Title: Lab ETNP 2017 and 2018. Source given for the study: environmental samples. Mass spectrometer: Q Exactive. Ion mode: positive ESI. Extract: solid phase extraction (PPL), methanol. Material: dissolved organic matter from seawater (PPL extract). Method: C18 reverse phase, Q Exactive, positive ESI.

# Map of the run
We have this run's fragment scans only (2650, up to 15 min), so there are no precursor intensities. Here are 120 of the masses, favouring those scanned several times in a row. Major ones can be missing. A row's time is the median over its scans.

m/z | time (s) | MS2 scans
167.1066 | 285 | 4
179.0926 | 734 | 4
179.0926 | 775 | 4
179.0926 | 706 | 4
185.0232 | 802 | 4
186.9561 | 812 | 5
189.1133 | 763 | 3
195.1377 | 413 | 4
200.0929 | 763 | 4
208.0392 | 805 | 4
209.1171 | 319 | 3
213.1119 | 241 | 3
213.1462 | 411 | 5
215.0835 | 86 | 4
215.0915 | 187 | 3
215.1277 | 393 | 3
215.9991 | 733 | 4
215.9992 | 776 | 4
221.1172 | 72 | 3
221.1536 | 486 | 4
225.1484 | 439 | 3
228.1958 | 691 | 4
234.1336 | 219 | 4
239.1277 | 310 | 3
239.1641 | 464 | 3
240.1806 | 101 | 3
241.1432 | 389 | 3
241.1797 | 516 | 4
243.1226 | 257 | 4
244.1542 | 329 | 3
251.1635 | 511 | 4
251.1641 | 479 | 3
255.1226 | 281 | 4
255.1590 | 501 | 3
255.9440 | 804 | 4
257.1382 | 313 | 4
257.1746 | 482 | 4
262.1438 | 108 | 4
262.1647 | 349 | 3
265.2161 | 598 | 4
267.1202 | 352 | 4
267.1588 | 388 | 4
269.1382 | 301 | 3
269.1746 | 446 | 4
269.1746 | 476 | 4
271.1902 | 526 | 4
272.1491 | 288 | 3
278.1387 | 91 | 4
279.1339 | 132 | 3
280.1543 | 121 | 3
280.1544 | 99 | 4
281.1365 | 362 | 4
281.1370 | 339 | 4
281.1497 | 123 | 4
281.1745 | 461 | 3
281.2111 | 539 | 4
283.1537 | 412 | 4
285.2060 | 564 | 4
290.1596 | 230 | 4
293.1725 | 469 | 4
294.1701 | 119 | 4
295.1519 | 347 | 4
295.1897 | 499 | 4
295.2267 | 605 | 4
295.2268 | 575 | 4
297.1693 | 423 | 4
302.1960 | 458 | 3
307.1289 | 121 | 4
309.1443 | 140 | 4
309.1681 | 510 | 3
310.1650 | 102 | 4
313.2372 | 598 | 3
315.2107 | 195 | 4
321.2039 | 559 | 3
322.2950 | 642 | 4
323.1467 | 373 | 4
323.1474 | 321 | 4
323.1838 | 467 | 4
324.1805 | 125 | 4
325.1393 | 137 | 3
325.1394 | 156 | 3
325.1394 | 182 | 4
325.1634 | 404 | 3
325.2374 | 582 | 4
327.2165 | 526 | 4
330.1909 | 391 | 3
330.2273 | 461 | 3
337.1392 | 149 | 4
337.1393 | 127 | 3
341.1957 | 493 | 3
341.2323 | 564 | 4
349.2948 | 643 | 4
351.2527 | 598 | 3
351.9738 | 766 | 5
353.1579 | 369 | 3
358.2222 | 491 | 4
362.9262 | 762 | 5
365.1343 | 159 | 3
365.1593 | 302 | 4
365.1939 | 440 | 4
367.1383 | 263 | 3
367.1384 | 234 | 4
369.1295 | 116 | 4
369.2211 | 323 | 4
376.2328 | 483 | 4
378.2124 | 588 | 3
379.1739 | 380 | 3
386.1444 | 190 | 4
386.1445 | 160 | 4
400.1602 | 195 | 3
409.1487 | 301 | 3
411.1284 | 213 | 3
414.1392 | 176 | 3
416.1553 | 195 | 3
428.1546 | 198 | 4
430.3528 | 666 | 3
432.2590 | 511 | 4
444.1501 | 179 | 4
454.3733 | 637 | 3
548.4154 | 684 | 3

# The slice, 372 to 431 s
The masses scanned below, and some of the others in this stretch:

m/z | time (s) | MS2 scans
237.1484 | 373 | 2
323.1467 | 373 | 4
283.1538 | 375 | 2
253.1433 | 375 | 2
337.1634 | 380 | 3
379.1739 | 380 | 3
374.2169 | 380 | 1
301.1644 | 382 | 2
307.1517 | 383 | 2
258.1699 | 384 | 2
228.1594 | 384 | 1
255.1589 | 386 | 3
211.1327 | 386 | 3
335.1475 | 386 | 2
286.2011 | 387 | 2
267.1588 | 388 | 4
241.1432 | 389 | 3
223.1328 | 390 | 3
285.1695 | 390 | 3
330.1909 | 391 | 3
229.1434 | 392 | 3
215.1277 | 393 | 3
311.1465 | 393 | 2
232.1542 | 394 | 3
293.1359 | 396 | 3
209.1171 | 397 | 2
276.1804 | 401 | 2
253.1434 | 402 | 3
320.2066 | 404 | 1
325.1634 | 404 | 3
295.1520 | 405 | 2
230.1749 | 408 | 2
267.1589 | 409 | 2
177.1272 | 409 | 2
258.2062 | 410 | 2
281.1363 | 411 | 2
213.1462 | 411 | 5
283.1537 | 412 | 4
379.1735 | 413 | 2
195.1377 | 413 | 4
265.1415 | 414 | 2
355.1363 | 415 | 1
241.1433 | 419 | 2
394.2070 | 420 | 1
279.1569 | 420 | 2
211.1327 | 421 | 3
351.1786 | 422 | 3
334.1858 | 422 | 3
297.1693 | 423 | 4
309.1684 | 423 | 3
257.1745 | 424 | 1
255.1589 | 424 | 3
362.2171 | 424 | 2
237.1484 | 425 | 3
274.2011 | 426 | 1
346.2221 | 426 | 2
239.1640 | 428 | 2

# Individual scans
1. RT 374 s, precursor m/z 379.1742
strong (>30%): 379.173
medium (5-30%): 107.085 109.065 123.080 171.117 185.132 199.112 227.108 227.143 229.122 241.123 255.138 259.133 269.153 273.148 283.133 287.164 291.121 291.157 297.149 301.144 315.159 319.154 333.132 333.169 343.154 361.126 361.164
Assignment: Likely formula C20H26O7 ([M+H]+, ion C20H27O7+).

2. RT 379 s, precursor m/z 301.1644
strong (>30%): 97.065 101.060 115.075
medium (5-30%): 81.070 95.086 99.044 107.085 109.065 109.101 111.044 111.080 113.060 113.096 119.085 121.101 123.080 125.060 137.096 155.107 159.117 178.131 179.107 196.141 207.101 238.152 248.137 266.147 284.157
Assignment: Fragments: 115.075 C6H11O2+, 101.060 C5H9O2+, 99.044 C5H7O2+, 97.065 C6H9O+. The ion is C15H25O6+.

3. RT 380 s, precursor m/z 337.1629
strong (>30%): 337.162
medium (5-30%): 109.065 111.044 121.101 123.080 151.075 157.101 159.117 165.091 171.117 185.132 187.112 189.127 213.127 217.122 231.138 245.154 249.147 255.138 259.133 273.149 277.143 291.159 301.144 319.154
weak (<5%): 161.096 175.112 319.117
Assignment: Precursor loses H2O to 319.154, C2H4O2 to 277.143. Small ions: 171.117 C13H15+, 159.117 C12H15+, 157.101 C12H13+, 111.044 C6H7O2+, 109.065 C7H9O+.

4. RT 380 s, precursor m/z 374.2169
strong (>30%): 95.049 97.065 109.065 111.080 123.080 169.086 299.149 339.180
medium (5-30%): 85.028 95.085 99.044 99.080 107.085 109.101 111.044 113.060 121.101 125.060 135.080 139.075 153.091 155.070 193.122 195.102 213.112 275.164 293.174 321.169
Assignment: Fragment formulas: 299.149 C15H23O6+, 95.049 C6H7O+. Likely formula C18H28O7 ([M+NH4]+, ion C18H32NO7+).

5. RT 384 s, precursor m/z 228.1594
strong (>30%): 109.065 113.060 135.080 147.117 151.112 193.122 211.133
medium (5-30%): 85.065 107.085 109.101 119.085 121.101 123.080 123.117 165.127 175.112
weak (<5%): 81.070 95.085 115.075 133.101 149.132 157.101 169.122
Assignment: The ion is C12H22NO3+.

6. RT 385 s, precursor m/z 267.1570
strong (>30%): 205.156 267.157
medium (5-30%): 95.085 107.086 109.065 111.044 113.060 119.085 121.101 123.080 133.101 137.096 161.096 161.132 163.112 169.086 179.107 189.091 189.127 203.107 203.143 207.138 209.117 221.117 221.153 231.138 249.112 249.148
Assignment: Ion formula probably C13H24NaO4+. The call may need more than this one scan.
Ranked candidates for C13H24O4 [M+Na]+:
  0.23 Brassylic acid, O=C(O)CCCCCCCCCCCC(=O)O
  0.03 CC(C)C(O)C1(C)CCC(C(=O)O)C(C)(C)O1
  0.74 not listed

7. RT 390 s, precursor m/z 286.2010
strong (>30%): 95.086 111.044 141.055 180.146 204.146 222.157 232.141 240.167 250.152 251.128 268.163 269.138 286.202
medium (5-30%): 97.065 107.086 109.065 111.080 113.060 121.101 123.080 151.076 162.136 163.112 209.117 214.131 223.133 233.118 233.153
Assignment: Ion formula probably C15H28NO4+.

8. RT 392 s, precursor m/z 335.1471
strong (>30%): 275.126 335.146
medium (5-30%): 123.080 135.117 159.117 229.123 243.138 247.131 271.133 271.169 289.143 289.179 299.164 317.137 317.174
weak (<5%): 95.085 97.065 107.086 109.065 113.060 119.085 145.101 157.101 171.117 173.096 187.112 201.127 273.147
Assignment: Precursor loses H2O to 317.137, CH2O2 to 289.143, C2H4O2 to 275.126. Ion formula probably C16H24NaO6+. Another ion of the same compound would help confirm this.

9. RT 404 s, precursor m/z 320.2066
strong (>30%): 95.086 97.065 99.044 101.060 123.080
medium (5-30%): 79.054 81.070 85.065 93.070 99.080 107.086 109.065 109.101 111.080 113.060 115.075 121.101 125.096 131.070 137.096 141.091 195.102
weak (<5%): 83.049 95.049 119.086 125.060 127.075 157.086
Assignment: Likely formula C15H26O6 ([M+NH4]+, ion C15H30NO6+).
Ranked candidates for C15H26O6 [M+NH4]+:
  0.23 CC1(C)OCC(C2OC(C)(C)OC2C2COC(C)(C)O2)O1
  0.04 CC1(C)OCC(C2OC(C)(C)OC3COC(C)(C)OC32)O1
  0.73 not listed

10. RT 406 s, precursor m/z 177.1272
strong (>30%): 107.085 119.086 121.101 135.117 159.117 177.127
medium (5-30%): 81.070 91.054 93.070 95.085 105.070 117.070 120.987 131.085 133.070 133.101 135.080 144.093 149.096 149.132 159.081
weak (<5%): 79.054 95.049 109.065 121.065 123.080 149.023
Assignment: The ion is C12H17O+.

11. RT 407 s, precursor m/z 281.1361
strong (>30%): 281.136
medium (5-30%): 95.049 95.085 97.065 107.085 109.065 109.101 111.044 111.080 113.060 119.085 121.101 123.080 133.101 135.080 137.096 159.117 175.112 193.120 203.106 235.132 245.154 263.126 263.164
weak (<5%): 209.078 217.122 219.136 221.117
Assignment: The ion is C13H22NaO5+. Another ion of the same compound would help confirm this.

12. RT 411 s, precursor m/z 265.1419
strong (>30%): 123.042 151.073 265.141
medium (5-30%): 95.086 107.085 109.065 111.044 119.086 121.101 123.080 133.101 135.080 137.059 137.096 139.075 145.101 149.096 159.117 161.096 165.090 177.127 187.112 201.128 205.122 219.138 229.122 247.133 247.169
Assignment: Precursor loses H2O to 247.133. Small ions: 159.117 C12H15+, 135.080 C9H11O+, 119.086 C9H11+, 109.065 C7H9O+, 107.085 C8H11+.

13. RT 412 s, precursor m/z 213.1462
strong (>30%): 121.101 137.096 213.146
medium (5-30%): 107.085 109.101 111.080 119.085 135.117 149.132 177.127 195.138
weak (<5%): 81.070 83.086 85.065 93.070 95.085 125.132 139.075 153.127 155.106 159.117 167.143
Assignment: Not annotated.

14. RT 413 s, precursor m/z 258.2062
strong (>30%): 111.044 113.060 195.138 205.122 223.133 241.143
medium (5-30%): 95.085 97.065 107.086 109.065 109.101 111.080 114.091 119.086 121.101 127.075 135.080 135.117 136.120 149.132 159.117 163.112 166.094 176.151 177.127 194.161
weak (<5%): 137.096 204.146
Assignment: The ion is C14H28NO3+. A better scan would help confirm this.

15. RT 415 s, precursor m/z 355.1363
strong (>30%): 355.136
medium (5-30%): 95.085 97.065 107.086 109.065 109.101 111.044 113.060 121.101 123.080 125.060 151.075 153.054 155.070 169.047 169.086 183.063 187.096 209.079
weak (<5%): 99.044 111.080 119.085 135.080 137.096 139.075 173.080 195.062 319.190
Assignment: Precursor loses C6H10O4 to 209.079. Ion formula probably C15H24NaO8+.

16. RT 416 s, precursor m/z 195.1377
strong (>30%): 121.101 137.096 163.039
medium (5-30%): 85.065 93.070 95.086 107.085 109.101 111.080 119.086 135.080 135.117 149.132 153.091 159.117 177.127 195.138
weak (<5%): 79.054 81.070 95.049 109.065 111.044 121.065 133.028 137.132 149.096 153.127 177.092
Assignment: Precursor loses H2O to 177.127, C3H6 to 153.091, CH2O2 to 149.132, C2H4O2 to 135.117. The ion is C12H19O2+.

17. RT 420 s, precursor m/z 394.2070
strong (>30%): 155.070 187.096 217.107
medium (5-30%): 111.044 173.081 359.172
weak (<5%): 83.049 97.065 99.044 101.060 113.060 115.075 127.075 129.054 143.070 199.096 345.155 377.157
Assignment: Likely formula C17H28O9 ([M+NH4]+, ion C17H32NO9+). Likely class: Carboxylic acids and derivatives.
Ranked candidates for C17H28O9 [M+NH4]+:
  0.14 COC(=O)CCCCC(=O)OCCOCCOC(=O)CCCCC(=O)O (in silico)
  0.86 not listed

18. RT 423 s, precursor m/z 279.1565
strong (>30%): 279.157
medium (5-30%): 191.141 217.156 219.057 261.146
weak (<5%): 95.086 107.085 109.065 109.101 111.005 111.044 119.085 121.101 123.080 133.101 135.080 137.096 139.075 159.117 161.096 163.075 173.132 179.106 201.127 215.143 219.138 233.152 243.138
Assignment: Likely formula C14H24O4 ([M+Na]+, ion C14H24NaO4+). Another ion of the same compound would help confirm this.

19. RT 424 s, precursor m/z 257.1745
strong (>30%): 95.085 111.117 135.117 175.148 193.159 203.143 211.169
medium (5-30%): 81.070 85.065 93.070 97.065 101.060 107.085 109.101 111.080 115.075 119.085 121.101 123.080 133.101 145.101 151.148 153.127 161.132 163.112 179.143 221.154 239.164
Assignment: Elutes with scan 18, and the two masses fit one molecule, C14H24O4, as [M+Na]+ there and [M+H]+ here. So this ion is probably C14H25O4+.

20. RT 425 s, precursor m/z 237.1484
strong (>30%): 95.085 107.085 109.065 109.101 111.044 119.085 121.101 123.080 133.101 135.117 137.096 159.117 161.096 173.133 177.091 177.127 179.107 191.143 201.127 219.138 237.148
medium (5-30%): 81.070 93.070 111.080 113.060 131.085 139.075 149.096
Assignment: The ion is C14H21O3+.

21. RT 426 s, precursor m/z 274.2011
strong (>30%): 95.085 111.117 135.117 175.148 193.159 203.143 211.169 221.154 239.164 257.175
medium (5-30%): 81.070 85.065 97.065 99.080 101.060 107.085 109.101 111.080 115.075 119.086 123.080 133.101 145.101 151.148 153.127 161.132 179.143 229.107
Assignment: Likely formula C14H24O4 ([M+NH4]+, ion C14H28NO4+).

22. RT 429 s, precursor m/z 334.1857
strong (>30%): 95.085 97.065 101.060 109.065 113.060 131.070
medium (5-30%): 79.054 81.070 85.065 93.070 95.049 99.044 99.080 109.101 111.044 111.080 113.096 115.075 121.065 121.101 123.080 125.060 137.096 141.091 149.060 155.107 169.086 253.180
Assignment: Likely formula C15H24O7 ([M+NH4]+, ion C15H28NO7+).
Ranked candidates for C15H24O7 [M+NH4]+:
  0.11 CC1(C)OCC(C2OC(C)(C)OC2C2OC(C)(C)OC2=O)O1
  0.89 not listed

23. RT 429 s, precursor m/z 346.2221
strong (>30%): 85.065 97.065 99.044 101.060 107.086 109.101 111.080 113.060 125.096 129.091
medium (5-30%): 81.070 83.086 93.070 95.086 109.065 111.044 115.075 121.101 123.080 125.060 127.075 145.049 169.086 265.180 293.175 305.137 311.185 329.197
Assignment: Likely formula C17H28O6 ([M+NH4]+, ion C17H32NO6+).

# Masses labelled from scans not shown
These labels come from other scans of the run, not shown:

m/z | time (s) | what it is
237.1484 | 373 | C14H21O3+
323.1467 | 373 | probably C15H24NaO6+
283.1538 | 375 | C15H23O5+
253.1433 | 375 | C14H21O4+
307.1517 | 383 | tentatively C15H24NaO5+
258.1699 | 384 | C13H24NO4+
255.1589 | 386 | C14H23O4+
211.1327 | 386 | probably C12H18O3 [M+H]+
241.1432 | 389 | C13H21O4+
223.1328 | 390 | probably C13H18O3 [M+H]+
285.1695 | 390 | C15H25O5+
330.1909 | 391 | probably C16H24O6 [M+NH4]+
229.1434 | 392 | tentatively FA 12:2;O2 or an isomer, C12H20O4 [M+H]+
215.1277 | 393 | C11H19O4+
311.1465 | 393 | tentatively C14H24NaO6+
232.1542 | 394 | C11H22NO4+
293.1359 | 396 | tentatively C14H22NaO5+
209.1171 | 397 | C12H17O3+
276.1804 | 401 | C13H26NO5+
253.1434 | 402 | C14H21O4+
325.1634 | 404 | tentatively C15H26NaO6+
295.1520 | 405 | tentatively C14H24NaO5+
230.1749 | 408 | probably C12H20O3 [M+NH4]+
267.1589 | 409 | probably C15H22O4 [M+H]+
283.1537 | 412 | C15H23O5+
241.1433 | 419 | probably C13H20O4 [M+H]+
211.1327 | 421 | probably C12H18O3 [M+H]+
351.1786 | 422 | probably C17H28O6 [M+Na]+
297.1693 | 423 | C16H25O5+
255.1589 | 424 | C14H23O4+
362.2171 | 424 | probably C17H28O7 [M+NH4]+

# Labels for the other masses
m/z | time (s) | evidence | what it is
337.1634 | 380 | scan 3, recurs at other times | not assigned (perhaps background, or a peak's tail)
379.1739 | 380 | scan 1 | probably C20H26O7 [M+H]+
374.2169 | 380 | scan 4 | probably C18H28O7 [M+NH4]+
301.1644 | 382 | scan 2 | C15H25O6+
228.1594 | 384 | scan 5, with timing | probably [M+NH4]+ of the molecule that gives 211.1327 (C12H18O3)
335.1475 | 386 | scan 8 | tentatively C16H24NaO6+
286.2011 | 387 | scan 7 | tentatively C15H28NO4+
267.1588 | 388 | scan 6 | tentatively C13H24NaO4+
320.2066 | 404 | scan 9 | probably C15H26O6 [M+NH4]+
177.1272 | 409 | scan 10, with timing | probably [M+H-2H2O]+ of the molecule that gives 230.1749 (C12H20O3)
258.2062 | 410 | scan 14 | probably C14H28NO3+
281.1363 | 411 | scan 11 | probably C13H22NaO5+
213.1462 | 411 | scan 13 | not assigned
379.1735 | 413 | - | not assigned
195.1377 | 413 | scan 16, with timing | probably [M+H-H2O]+ of the molecule that gives 230.1749 (C12H20O3)
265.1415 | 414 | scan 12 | not assigned
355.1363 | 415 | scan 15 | tentatively C15H24NaO8+
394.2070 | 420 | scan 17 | probably C17H28O9 [M+NH4]+
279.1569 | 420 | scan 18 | probably C14H24O4 [M+Na]+
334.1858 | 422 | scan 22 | probably C15H24O7 [M+NH4]+
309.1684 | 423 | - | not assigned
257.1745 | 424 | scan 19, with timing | probably [M+H]+ of the molecule that gives 274.2011 (C14H24O4)
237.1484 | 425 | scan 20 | C14H21O3+
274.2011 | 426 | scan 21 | probably C14H24O4 [M+NH4]+
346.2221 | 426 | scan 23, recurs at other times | probably C17H28O6 [M+NH4]+ (perhaps background, or a peak's tail)
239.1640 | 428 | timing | probably [M+H-H2O]+ of the molecule that gives 274.2011 (C14H24O4)

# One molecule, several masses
- At 386 s, 2 masses probably come from one molecule, C12H18O3: 211.1327 [M+H]+ and 228.1594 [M+NH4]+.
- At 408 s, 3 masses probably come from one molecule, C12H20O3: 230.1749 [M+NH4]+, 195.1377 [M+H-H2O]+ and 177.1272 [M+H-2H2O]+.
- At 426 s, 3 masses probably come from one molecule, C14H24O4: 274.2011 [M+NH4]+, 257.1745 [M+H]+ and 239.1640 [M+H-H2O]+.